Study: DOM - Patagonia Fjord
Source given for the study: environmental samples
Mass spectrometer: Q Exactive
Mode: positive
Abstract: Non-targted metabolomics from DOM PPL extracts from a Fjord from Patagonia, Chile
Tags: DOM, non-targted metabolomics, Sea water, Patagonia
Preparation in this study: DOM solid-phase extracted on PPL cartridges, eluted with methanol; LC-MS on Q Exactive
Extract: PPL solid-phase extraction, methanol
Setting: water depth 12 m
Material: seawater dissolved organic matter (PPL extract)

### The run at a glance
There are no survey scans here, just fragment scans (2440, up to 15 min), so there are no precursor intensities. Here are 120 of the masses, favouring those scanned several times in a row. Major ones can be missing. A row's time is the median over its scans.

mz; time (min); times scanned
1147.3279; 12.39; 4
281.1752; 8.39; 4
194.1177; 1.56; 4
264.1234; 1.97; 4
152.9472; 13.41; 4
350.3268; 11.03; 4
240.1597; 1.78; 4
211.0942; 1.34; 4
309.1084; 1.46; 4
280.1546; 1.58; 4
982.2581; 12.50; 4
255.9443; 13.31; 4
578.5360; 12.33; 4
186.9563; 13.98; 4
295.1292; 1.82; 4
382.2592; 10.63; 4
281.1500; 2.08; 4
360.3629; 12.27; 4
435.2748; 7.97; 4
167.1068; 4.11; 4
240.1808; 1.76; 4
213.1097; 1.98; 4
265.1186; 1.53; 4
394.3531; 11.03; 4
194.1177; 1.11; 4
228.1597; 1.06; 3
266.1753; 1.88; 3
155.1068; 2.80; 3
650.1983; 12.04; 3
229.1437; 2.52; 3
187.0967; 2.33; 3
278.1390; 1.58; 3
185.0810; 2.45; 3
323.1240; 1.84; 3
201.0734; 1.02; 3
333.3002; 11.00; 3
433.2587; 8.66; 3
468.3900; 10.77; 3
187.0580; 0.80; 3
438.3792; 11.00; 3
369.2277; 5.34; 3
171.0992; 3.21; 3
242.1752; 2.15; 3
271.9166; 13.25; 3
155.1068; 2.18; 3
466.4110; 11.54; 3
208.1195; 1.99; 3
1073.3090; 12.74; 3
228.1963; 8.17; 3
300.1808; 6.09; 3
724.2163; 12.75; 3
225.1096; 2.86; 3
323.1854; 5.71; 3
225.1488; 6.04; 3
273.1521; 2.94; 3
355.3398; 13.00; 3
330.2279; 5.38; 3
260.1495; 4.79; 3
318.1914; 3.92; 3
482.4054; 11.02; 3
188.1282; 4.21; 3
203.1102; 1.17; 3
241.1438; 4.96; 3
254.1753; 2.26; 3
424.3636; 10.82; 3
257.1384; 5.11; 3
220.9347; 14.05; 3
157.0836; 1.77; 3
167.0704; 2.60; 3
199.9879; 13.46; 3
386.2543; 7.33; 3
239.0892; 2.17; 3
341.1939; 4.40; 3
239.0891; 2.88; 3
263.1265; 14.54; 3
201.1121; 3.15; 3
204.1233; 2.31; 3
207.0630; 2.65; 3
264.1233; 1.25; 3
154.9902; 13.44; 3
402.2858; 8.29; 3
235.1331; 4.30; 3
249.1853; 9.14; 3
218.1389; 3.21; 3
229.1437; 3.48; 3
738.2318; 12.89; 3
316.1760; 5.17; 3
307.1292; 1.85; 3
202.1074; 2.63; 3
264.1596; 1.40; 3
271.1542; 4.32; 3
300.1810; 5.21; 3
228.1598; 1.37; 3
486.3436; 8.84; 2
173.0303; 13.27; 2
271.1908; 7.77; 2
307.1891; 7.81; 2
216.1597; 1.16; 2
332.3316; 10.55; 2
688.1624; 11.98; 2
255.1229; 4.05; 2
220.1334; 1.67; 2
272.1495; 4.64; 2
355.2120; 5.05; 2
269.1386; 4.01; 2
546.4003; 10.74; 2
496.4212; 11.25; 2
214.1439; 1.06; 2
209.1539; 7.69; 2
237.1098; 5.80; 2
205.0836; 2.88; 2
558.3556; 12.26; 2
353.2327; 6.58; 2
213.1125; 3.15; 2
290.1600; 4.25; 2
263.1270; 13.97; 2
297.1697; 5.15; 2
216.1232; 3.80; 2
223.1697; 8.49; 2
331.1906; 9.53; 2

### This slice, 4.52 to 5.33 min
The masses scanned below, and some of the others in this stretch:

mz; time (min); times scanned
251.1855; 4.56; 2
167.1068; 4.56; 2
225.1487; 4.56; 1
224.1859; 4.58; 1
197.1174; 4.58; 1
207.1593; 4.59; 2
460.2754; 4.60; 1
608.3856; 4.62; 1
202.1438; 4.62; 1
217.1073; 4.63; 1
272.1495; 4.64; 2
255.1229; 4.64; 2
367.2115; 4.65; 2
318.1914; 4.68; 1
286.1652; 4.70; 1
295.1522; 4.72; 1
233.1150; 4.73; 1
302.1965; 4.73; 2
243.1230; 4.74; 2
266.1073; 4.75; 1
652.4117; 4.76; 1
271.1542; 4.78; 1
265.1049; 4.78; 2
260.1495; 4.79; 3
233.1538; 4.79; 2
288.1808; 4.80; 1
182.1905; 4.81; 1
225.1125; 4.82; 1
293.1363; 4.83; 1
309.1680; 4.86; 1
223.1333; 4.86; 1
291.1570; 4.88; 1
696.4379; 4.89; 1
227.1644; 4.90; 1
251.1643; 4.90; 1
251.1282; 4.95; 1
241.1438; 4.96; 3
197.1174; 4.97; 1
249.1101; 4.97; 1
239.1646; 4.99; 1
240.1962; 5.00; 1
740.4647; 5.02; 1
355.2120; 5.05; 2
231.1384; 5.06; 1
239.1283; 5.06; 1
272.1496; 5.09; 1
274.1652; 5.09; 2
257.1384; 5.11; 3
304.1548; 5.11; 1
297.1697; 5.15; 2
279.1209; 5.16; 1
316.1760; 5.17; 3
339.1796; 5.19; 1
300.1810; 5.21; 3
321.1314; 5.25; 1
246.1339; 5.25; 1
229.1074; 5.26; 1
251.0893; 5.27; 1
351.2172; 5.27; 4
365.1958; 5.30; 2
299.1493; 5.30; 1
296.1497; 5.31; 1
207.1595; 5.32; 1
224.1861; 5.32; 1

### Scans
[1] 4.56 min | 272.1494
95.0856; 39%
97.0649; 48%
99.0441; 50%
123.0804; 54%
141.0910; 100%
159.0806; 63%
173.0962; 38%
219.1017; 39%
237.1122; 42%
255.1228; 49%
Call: The ion is C13H22NO5+. Confidence 1.00.
Assigned peaks:
  95.0856: C7H11+
  97.0649: C6H9O+
  99.0441: C5H7O2+
  141.0910: C8H13O2+
  159.0806: C11H11O+
  173.0962: C12H13O+
  219.1017: C13H15O3+
  237.1122: C13H17O4+
  255.1228: C13H19O5+

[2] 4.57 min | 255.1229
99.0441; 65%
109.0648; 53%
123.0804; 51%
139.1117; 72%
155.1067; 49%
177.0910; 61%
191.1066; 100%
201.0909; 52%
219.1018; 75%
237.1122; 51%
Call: The ion is C13H19O5+. Confidence 1.00.
Assigned peaks:
  99.0441: C5H7O2+
  109.0648: C7H9O+
  139.1117: C9H15O+
  155.1067: C9H15O2+
  177.0910: C11H13O2+
  191.1066: C12H15O2+
  201.0909: C13H13O2+
  219.1018: C13H15O3+
  237.1122: C13H17O4+

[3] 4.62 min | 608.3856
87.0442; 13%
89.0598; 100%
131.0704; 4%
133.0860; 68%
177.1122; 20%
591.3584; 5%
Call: Level 3: C26H54O14 | [M+NH4]+ | HO-PEG13-OH or isomer | C(COCCO)OCCOCCOCCOCCOCCOCCOCCOCCOCCOCCOCCO.
Assigned peaks:
  87.0442: C4H7O2+
  89.0598: C4H9O2+
  177.1122: C8H17O4+

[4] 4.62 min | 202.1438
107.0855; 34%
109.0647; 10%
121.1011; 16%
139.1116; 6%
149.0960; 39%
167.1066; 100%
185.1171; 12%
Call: C10H20NO3+; most likely C10H16O3 as [M+NH4]+. No structure assigned. Confidence 0.99.
Assigned peaks:
  107.0855: C8H11+
  109.0647: C7H9O+
  139.1116: C9H15O+
  167.1066: C10H15O2+
  185.1171: C10H17O3+
Ranked candidates for C10H16O3 [M+NH4]+:
  CC(=O)CCCCC1CCC(=O)O1 (in silico), p=0.17
  CC(=O)CCC1CC(=O)OC1(C)C, p=0.03
  6,6-dimethyl-5-(2-oxopropyl)oxan-2-one, CC(=O)CC1CCC(=O)OC1(C)C, p=0.03
  not listed, p=0.77

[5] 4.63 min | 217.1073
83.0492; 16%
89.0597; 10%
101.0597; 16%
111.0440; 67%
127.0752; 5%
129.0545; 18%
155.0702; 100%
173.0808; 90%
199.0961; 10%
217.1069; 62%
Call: The ion is C10H17O5+. Confidence 0.99.
Assigned peaks:
  83.0492: C5H7O+
  89.0597: C4H9O2+
  101.0597: C5H9O2+
  111.0440: C6H7O2+
  127.0752: C7H11O2+
  129.0545: C6H9O3+
  155.0702: C8H11O3+
  173.0808: C8H13O4+
  199.0961: C10H15O4+
  217.1069: C10H17O5+ precursor

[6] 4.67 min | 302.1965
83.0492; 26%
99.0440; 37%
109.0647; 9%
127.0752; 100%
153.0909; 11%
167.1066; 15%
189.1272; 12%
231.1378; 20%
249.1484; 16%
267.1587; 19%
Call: The ion is C15H28NO5+. Confidence 0.99.
Assigned peaks:
  83.0492: C5H7O+
  99.0440: C5H7O2+
  109.0647: C7H9O+
  127.0752: C7H11O2+
  153.0909: C9H13O2+
  167.1066: C10H15O2+
  189.1272: C13H17O+
  231.1378: C15H19O2+
  249.1484: C15H21O3+
  267.1587: C15H23O4+

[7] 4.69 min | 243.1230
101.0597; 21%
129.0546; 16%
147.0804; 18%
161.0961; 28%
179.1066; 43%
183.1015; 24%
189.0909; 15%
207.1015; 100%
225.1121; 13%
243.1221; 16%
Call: The ion is C12H19O5+. Confidence 1.00.
Assigned peaks:
  101.0597: C5H9O2+
  129.0546: C6H9O3+
  147.0804: C10H11O+
  161.0961: C11H13O+
  179.1066: C11H15O2+
  183.1015: C10H15O3+
  189.0909: C12H13O2+
  207.1015: C12H15O3+
  225.1121: C12H17O4+
  243.1221: C12H19O5+ precursor

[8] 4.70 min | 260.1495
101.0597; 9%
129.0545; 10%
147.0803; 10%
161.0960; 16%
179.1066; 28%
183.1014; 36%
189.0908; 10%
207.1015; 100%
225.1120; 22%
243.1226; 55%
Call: C12H22NO5+; most likely C12H18O5 as [M+NH4]+. No structure assigned. Confidence 0.98.
Assigned peaks:
  101.0597: C5H9O2+
  129.0545: C6H9O3+
  147.0803: C10H11O+
  161.0960: C11H13O+
  179.1066: C11H15O2+
  183.1014: C10H15O3+
  189.0908: C12H13O2+
  207.1015: C12H15O3+
  225.1120: C12H17O4+
  243.1226: C12H19O5+
Ranked candidates for C12H18O5 [M+NH4]+:
  O=C(O)CC1CCC2OC3CC2(CCC3O)O1, p=0.09
  8-hydroxy-2,7-dimethyldeca-2,4-dienedioic acid, CC(=CC=CCC(C)C(O)CC(=O)O)C(=O)O, p=0.04
  not listed, p=0.87

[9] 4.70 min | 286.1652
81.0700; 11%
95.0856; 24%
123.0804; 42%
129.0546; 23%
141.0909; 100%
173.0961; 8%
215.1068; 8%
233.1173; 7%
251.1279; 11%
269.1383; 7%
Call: The ion is C14H24NO5+. Confidence 1.00.
Assigned peaks:
  81.0700: C6H9+
  95.0856: C7H11+
  129.0546: C6H9O3+
  141.0909: C8H13O2+
  173.0961: C12H13O+
  215.1068: C14H15O2+
  233.1173: C14H17O3+
  251.1279: C14H19O4+
  269.1383: C14H21O5+

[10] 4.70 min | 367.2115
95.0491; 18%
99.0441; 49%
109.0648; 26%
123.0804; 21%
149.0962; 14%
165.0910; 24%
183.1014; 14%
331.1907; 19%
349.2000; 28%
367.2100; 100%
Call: The ion is C20H31O6+. Confidence 0.97.
Assigned peaks:
  95.0491: C6H7O+
  99.0441: C5H7O2+
  109.0648: C7H9O+
  165.0910: C10H13O2+
  183.1014: C10H15O3+
  331.1907: C20H27O4+
  349.2000: C20H29O5+
  367.2100: C20H31O6+ precursor

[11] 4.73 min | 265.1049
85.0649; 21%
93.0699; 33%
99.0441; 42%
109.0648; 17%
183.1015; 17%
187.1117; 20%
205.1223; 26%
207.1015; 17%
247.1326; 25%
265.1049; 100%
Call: Comes out with scan 8, and the two masses fit one molecule, C12H18O5, as [M+NH4]+ there and [M+Na]+ here. So this ion is probably C12H18NaO5+.
Assigned peaks:
  85.0649: C5H9O+
  93.0699: C7H9+
  99.0441: C5H7O2+
  109.0648: C7H9O+
  183.1015: C10H15O3+
  207.1015: C12H15O3+
  265.1049: C12H18NaO5+ precursor

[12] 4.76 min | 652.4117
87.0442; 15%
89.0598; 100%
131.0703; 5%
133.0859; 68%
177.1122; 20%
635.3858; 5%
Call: [M+NH4]+ of C28H58O15. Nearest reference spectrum HO-PEG14-OH, O(CCOCCOCCOCCOCCO)CCOCCOCCOCCOCCOCCOCCOCCOCCO; the fit is partial, so an isomer is as likely.
Assigned peaks:
  87.0442: C4H7O2+
  89.0598: C4H9O2+
  131.0703: C6H11O3+
  177.1122: C8H17O4+
  635.3858: C28H59O15+

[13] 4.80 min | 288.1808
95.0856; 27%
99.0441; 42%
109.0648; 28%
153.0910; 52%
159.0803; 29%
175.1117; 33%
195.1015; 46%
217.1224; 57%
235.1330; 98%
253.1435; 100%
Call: The ion is C14H26NO5+. Confidence 1.00.
Assigned peaks:
  95.0856: C7H11+
  99.0441: C5H7O2+
  109.0648: C7H9O+
  153.0910: C9H13O2+
  159.0803: C11H11O+
  175.1117: C12H15O+
  195.1015: C11H15O3+
  217.1224: C14H17O2+
  235.1330: C14H19O3+
  253.1435: C14H21O4+

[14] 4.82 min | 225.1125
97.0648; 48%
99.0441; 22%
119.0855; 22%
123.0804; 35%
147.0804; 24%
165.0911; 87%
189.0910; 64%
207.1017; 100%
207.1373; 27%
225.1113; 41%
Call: The ion is C12H17O4+. Confidence 1.00.
Assigned peaks:
  97.0648: C6H9O+
  99.0441: C5H7O2+
  119.0855: C9H11+
  147.0804: C10H11O+
  165.0911: C10H13O2+
  189.0910: C12H13O2+
  207.1017: C12H15O3+
  225.1113: C12H17O4+ precursor

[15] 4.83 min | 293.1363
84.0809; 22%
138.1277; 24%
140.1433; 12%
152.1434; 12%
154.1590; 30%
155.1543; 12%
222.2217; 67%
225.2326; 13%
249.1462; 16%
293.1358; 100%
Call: Precursor loses CO2 to 249.1462. By mass alone: 155.1543 C9H19N2+, 140.1433 C9H18N+, 138.1277 C9H16N+, 84.0809 C5H10N+. No formula scored well. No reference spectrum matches.

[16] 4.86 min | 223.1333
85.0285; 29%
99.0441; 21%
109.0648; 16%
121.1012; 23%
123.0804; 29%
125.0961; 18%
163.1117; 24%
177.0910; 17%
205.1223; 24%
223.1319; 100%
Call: The ion is C13H19O3+. Confidence 1.00.
Assigned peaks:
  85.0285: C4H5O2+
  99.0441: C5H7O2+
  109.0648: C7H9O+
  125.0961: C8H13O+
  163.1117: C11H15O+
  177.0910: C11H13O2+
  205.1223: C13H17O2+
  223.1319: C13H19O3+ precursor

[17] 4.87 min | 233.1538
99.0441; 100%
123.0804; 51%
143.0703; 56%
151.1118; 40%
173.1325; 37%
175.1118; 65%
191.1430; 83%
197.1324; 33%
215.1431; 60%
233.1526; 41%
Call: The ion is C15H21O2+. Confidence 1.00.
Assigned peaks:
  99.0441: C5H7O2+
  151.1118: C10H15O+
  173.1325: C13H17+
  175.1118: C12H15O+
  191.1430: C13H19O+
  197.1324: C15H17+
  215.1431: C15H19O+
  233.1526: C15H21O2+ precursor

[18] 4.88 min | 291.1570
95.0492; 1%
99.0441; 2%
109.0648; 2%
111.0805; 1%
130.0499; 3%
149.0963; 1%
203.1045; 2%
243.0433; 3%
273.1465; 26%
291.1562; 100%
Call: C15H24NaO4+; most likely C15H24O4 as [M+Na]+. No structure assigned. Confidence 0.85.
Assigned peaks:
  95.0492: C6H7O+
  99.0441: C5H7O2+
  109.0648: C7H9O+
  111.0805: C7H11O+
  203.1045: C11H16NaO2+
  273.1465: C15H22NaO3+
  291.1562: C15H24NaO4+ precursor

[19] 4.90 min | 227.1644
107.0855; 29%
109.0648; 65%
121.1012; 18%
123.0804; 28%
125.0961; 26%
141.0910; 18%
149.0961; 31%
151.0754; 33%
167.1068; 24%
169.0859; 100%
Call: C13H23O3+; most likely C13H22O3 as [M+H]+. No structure assigned. Confidence 0.94.
Assigned peaks:
  107.0855: C8H11+
  109.0648: C7H9O+
  125.0961: C8H13O+
  141.0910: C8H13O2+
  167.1068: C10H15O2+
  169.0859: C9H13O3+

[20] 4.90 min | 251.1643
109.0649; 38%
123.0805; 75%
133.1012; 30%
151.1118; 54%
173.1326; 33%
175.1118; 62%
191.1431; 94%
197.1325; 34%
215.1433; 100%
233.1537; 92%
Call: C15H23O3+; most likely C15H22O3 as [M+H]+. No structure assigned. Confidence 0.77.
Assigned peaks:
  109.0649: C7H9O+
  151.1118: C10H15O+
  173.1326: C13H17+
  175.1118: C12H15O+
  191.1431: C13H19O+
  197.1325: C15H17+
  215.1433: C15H19O+
  233.1537: C15H21O2+

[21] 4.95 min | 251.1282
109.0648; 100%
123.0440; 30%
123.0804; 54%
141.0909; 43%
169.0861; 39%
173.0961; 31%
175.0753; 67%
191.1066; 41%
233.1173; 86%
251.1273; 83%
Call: The ion is C14H19O4+. Confidence 1.00.
Assigned peaks:
  109.0648: C7H9O+
  123.0440: C7H7O2+
  141.0909: C8H13O2+
  169.0861: C9H13O3+
  173.0961: C12H13O+
  175.0753: C11H11O2+
  191.1066: C12H15O2+
  233.1173: C14H17O3+
  251.1273: C14H19O4+ precursor

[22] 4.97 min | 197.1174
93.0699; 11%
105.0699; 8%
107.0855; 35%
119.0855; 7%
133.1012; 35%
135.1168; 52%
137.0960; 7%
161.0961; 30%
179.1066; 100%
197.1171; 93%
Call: [M+H]+ of Loliolide (C11H16O3); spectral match. CC1(C)CC(O)CC2(C)OC(=O)C=C12.
Assigned peaks:
  93.0699: C7H9+
  105.0699: C8H9+
  107.0855: C8H11+
  119.0855: C9H11+
  135.1168: C10H15+
  137.0960: C9H13O+
  161.0961: C11H13O+
  179.1066: C11H15O2+
  197.1171: C11H17O3+ precursor

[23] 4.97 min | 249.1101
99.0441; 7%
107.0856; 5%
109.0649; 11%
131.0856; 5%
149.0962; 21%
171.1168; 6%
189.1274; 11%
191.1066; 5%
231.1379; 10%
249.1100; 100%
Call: C12H18NaO4+; most likely C12H18O4 as [M+Na]+. No structure assigned. Confidence 0.92.
Assigned peaks:
  99.0441: C5H7O2+
  107.0856: C8H11+
  109.0649: C7H9O+
  131.0856: C10H11+
  191.1066: C12H15O2+
  249.1100: C12H18NaO4+ precursor

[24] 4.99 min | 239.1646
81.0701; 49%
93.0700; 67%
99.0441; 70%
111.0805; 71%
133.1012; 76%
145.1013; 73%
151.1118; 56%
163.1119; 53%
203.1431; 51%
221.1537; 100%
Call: The ion is C14H23O3+. Confidence 1.00.
Assigned peaks:
  81.0701: C6H9+
  93.0700: C7H9+
  99.0441: C5H7O2+
  111.0805: C7H11O+
  151.1118: C10H15O+
  163.1119: C11H15O+
  203.1431: C14H19O+
  221.1537: C14H21O2+

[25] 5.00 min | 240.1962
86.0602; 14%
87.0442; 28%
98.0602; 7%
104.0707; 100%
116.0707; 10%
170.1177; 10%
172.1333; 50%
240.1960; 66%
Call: The ion is C14H26NO2+. Confidence 1.00.
Assigned peaks:
  86.0602: C4H8NO+
  87.0442: C4H7O2+
  98.0602: C5H8NO+
  104.0707: C4H10NO2+
  116.0707: C5H10NO2+
  170.1177: C9H16NO2+
  172.1333: C9H18NO2+
  240.1960: C14H26NO2+ precursor

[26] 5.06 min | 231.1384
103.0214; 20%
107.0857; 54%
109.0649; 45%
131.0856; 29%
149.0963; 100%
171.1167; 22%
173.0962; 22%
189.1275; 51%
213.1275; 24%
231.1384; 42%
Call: The ion is C15H19O2+. Confidence 1.00.
Assigned peaks:
  107.0857: C8H11+
  109.0649: C7H9O+
  131.0856: C10H11+
  171.1167: C13H15+
  173.0962: C12H13O+
  189.1275: C13H17O+
  213.1275: C15H17O+
  231.1384: C15H19O2+ precursor

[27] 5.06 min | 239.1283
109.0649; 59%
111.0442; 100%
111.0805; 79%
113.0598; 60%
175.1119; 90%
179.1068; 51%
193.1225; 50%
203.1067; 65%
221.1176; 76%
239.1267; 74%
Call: The ion is C13H19O4+. Confidence 1.00.
Assigned peaks:
  109.0649: C7H9O+
  111.0442: C6H7O2+
  111.0805: C7H11O+
  113.0598: C6H9O2+
  175.1119: C12H15O+
  179.1068: C11H15O2+
  193.1225: C12H17O2+
  203.1067: C13H15O2+
  221.1176: C13H17O3+
  239.1267: C13H19O4+ precursor

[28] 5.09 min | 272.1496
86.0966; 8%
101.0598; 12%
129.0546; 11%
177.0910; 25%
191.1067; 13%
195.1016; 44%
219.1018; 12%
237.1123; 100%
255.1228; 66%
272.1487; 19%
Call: The ion is C13H22NO5+. Confidence 1.00.
Assigned peaks:
  101.0598: C5H9O2+
  129.0546: C6H9O3+
  177.0910: C11H13O2+
  191.1067: C12H15O2+
  195.1016: C11H15O3+
  219.1018: C13H15O3+
  237.1123: C13H17O4+
  255.1228: C13H19O5+
  272.1487: C13H22NO5+ precursor

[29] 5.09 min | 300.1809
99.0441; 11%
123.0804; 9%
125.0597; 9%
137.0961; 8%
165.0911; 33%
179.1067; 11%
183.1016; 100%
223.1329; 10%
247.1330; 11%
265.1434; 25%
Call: C15H26NO5+; most likely C15H22O5 as [M+NH4]+. No structure assigned. Confidence 0.98.
Assigned peaks:
  99.0441: C5H7O2+
  125.0597: C7H9O2+
  137.0961: C9H13O+
  165.0911: C10H13O2+
  179.1067: C11H15O2+
  183.1016: C10H15O3+
  223.1329: C13H19O3+
  247.1330: C15H19O3+
  265.1434: C15H21O4+

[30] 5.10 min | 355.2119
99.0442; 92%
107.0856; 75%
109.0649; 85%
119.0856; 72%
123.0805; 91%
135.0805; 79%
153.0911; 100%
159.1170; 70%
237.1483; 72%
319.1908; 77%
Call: The ion is C19H31O6+. Confidence 0.94.
Assigned peaks:
  99.0442: C5H7O2+
  107.0856: C8H11+
  109.0649: C7H9O+
  119.0856: C9H11+
  153.0911: C9H13O2+
  159.1170: C12H15+
  237.1483: C14H21O3+
  319.1908: C19H27O4+

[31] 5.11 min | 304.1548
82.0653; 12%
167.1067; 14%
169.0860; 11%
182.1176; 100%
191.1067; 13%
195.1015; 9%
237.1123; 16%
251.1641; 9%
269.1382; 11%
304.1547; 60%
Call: Cocaine, COC(=O)C1C(OC(=O)c2ccccc2)CC2CCC1N2C or a close isomer (C17H21NO4, [M+H]+). Confidence 0.92.
Assigned peaks:
  82.0653: C5H8N+
  167.1067: C10H15O2+
  169.0860: C9H13O3+
  182.1176: C10H16NO2+
  191.1067: C12H15O2+
  195.1015: C11H15O3+
  237.1123: C13H17O4+
  304.1547: C17H22NO4+ precursor
Ranked candidates for C17H21NO4 [M+H]+:
  Cocaine, COC(=O)C1C(OC(=O)c2ccccc2)CC2CCC1N2C, p=0.22
  not listed, p=0.78

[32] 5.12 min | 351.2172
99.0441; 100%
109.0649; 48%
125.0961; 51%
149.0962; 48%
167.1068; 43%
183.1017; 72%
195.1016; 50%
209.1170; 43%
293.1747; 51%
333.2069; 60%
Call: The ion is C20H31O5+. Confidence 1.00.
Assigned peaks:
  99.0441: C5H7O2+
  109.0649: C7H9O+
  125.0961: C8H13O+
  167.1068: C10H15O2+
  183.1017: C10H15O3+
  195.1016: C11H15O3+
  209.1170: C12H17O3+
  293.1747: C17H25O4+
  333.2069: C20H29O4+

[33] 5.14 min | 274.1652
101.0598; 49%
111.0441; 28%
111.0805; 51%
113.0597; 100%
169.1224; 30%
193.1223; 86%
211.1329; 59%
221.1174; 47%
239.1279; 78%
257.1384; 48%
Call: The ion is C13H24NO5+. Confidence 1.00.
Assigned peaks:
  101.0598: C5H9O2+
  111.0441: C6H7O2+
  111.0805: C7H11O+
  113.0597: C6H9O2+
  169.1224: C10H17O2+
  193.1223: C12H17O2+
  211.1329: C12H19O3+
  221.1174: C13H17O3+
  239.1279: C13H19O4+
  257.1384: C13H21O5+

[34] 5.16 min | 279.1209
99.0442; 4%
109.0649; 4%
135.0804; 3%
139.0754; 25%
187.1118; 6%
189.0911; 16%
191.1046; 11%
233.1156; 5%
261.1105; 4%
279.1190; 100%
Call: C13H20NaO5+; most likely C13H20O5 as [M+Na]+. No structure assigned. Confidence 0.94.
Assigned peaks:
  99.0442: C5H7O2+
  109.0649: C7H9O+
  139.0754: C8H11O2+
  187.1118: C13H15O+
  189.0911: C12H13O2+
  191.1046: C10H16NaO2+
  233.1156: C12H18NaO3+
  261.1105: C13H18NaO4+
  279.1190: C13H20NaO5+ precursor

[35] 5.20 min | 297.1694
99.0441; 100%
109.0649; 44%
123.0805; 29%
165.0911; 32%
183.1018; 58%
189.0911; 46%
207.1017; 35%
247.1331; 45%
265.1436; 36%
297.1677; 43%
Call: The ion is C16H25O5+. Confidence 0.99.
Assigned peaks:
  99.0441: C5H7O2+
  109.0649: C7H9O+
  165.0911: C10H13O2+
  183.1018: C10H15O3+
  207.1017: C12H15O3+
  247.1331: C15H19O3+
  265.1436: C15H21O4+
  297.1677: C16H25O5+ precursor

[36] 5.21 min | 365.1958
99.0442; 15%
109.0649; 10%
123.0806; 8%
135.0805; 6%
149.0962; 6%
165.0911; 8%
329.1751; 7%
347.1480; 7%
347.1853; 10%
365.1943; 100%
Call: The ion is C20H29O6+. Confidence 0.99.
Assigned peaks:
  99.0442: C5H7O2+
  109.0649: C7H9O+
  165.0911: C10H13O2+
  329.1751: C20H25O4+
  347.1853: C20H27O5+
  365.1943: C20H29O6+ precursor

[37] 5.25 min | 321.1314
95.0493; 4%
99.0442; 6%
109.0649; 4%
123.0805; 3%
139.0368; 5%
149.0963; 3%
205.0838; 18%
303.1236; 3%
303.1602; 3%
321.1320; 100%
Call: C15H22NaO6+; most likely C15H22O6 as [M+Na]+. No structure assigned. Confidence 0.97.
Assigned peaks:
  95.0493: C6H7O+
  99.0442: C5H7O2+
  109.0649: C7H9O+
  139.0368: C5H8NaO3+
  205.0838: C10H14NaO3+
  321.1320: C15H22NaO6+ precursor

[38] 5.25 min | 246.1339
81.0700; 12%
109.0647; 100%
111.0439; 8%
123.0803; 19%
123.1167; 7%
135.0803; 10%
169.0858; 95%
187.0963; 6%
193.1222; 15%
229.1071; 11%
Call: C11H20NO5+; most likely C11H16O5 as [M+NH4]+. No structure assigned. Confidence 0.99.
Assigned peaks:
  81.0700: C6H9+
  109.0647: C7H9O+
  111.0439: C6H7O2+
  123.1167: C9H15+
  169.0858: C9H13O3+
  187.0963: C9H15O4+
  229.1071: C11H17O5+

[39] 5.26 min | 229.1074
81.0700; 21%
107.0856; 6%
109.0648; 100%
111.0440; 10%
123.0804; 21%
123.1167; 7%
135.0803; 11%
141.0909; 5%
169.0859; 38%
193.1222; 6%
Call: Appears at about the same time as scan 38, and the two masses fit one molecule, C11H16O5, as [M+NH4]+ there and [M+H]+ here. That would make the ion C11H17O5+.
Assigned peaks:
  81.0700: C6H9+
  107.0856: C8H11+
  109.0648: C7H9O+
  111.0440: C6H7O2+
  123.1167: C9H15+
  141.0909: C8H13O2+
  169.0859: C9H13O3+

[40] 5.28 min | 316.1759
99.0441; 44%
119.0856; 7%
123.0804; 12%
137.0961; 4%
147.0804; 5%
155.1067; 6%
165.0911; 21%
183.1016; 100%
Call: Comes out with scan 37, and the two masses fit one molecule, C15H22O6, as [M+Na]+ there and [M+NH4]+ here. So this ion is probably C15H26NO6+.
Assigned peaks:
  99.0441: C5H7O2+
  119.0856: C9H11+
  137.0961: C9H13O+
  147.0804: C10H11O+
  155.1067: C9H15O2+
  165.0911: C10H13O2+
  183.1016: C10H15O3+

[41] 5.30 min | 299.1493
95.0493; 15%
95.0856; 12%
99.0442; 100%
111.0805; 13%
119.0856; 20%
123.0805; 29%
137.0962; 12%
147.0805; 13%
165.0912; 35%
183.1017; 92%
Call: Appears at about the same time as scan 37, and together they fit one molecule, C15H22O6, as [M+Na]+ there and [M+H]+ here. That would make the ion C15H23O6+.
Assigned peaks:
  95.0493: C6H7O+
  95.0856: C7H11+
  99.0442: C5H7O2+
  111.0805: C7H11O+
  119.0856: C9H11+
  137.0962: C9H13O+
  147.0805: C10H11O+
  165.0912: C10H13O2+
  183.1017: C10H15O3+

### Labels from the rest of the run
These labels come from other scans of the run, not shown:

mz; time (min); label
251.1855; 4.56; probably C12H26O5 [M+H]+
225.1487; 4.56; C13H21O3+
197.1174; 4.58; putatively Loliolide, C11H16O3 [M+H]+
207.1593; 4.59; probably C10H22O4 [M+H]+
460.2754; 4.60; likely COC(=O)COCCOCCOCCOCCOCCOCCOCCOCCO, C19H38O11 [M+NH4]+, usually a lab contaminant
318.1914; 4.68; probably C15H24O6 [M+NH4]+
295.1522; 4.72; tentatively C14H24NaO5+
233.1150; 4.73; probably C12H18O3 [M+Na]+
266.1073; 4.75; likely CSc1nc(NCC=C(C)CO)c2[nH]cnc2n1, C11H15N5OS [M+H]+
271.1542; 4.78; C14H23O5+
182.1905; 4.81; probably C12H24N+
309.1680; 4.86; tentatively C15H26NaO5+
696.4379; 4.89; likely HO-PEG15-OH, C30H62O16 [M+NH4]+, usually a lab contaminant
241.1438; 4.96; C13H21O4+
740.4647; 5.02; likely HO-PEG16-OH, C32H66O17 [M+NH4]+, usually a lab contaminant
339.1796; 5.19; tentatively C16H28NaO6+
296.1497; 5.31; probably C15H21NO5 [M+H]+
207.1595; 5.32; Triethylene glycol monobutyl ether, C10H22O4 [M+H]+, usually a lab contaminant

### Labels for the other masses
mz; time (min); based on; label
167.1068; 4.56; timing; probably [M+H-H2O]+ of the molecule that gives 202.1438 (C10H16O3)
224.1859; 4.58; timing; probably [M+NH4]+ of the molecule that gives 207.1593 (C10H22O4)
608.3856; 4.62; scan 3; tentatively HO-PEG13-OH or an isomer, C26H54O14 [M+NH4]+, usually a lab contaminant
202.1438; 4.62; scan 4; probably C10H16O3 [M+NH4]+
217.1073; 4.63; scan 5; C10H17O5+
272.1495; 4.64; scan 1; C13H22NO5+
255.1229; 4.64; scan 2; C13H19O5+
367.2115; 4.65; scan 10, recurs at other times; C20H31O6+ (perhaps background, or a peak's tail)
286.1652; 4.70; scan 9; C14H24NO5+
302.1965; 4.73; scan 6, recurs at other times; C15H28NO5+ (perhaps background, or a peak's tail)
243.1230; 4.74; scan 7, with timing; probably [M+H]+ of the molecule that gives 260.1495 (C12H18O5)
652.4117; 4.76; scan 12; tentatively HO-PEG14-OH or an isomer, C28H58O15 [M+NH4]+, usually a lab contaminant
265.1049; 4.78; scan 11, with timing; probably [M+Na]+ of the molecule that gives 260.1495 (C12H18O5)
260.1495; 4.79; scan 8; probably C12H18O5 [M+NH4]+
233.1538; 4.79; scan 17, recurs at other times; C15H21O2+ (perhaps background, or a peak's tail)
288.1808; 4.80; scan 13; C14H26NO5+
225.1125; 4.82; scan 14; C12H17O4+
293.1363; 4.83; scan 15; not assigned
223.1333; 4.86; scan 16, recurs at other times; C13H19O3+ (perhaps background, or a peak's tail)
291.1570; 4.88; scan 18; probably C15H24O4 [M+Na]+
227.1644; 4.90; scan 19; probably C13H22O3 [M+H]+
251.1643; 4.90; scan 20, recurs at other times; probably C15H22O3 [M+H]+ (perhaps background, or a peak's tail)
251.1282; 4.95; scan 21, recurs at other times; C14H19O4+ (perhaps background, or a peak's tail)
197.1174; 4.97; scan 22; putatively Loliolide, C11H16O3 [M+H]+
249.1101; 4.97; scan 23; probably C12H18O4 [M+Na]+
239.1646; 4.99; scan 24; C14H23O3+
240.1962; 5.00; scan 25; C14H26NO2+
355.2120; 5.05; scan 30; C19H31O6+
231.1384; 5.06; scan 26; C15H19O2+
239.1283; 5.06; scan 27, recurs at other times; C13H19O4+ (perhaps background, or a peak's tail)
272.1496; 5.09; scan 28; C13H22NO5+
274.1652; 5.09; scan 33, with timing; probably [M+NH4]+ of the molecule that gives 279.1209 (C13H20O5)
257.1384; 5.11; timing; probably [M+H]+ of the molecule that gives 279.1209 (C13H20O5)
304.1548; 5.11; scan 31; Cocaine or an isomer, C17H21NO4 [M+H]+
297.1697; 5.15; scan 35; C16H25O5+
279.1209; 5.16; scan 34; probably C13H20O5 [M+Na]+
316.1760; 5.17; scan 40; C15H26NO6+
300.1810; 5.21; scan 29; probably C15H22O5 [M+NH4]+
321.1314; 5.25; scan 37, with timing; probably [M+Na]+ of the molecule that gives 299.1493 (C15H22O6)
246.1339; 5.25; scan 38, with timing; probably [M+NH4]+ of the molecule that gives 229.1074 (C11H16O5)
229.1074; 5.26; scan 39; probably C11H16O5 [M+H]+
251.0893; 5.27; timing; probably [M+Na]+ of the molecule that gives 229.1074 (C11H16O5)
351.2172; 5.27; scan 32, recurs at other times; C20H31O5+ (perhaps background, or a peak's tail)
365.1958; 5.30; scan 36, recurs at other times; C20H29O6+ (perhaps background, or a peak's tail)
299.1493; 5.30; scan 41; probably C15H22O6 [M+H]+
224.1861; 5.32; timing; probably [M+NH4]+ of the molecule that gives 207.1595 (Triethylene glycol monobutyl ether), usually a lab contaminant

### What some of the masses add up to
- At 4.59 min, 2 masses probably come from one molecule, C10H22O4: 207.1593 [M+H]+ and 224.1859 [M+NH4]+.
- At 4.62 min, 2 masses probably come from one molecule, C10H16O3: 202.1438 [M+NH4]+ and 167.1068 [M+H-H2O]+.
- At 4.79 min, 3 masses probably come from one molecule, C12H18O5: 260.1495 [M+NH4]+, 243.1230 [M+H]+ and 265.1049 [M+Na]+.
- At 5.16 min, 3 masses probably come from one molecule, C13H20O5: 279.1209 [M+Na]+, 257.1384 [M+H]+ and 274.1652 [M+NH4]+.
- At 5.26 min, 3 masses probably come from one molecule, C11H16O5: 229.1074 [M+H]+, 251.0893 [M+Na]+ and 246.1339 [M+NH4]+.
- At 5.30 min, 2 masses probably come from one molecule, C15H22O6: 299.1493 [M+H]+ and 321.1314 [M+Na]+.
- At 5.32 min, 2 masses probably come from one molecule, Triethylene glycol monobutyl ether (C10H22O4), usually a lab contaminant: 207.1595 [M+H]+ and 224.1861 [M+NH4]+.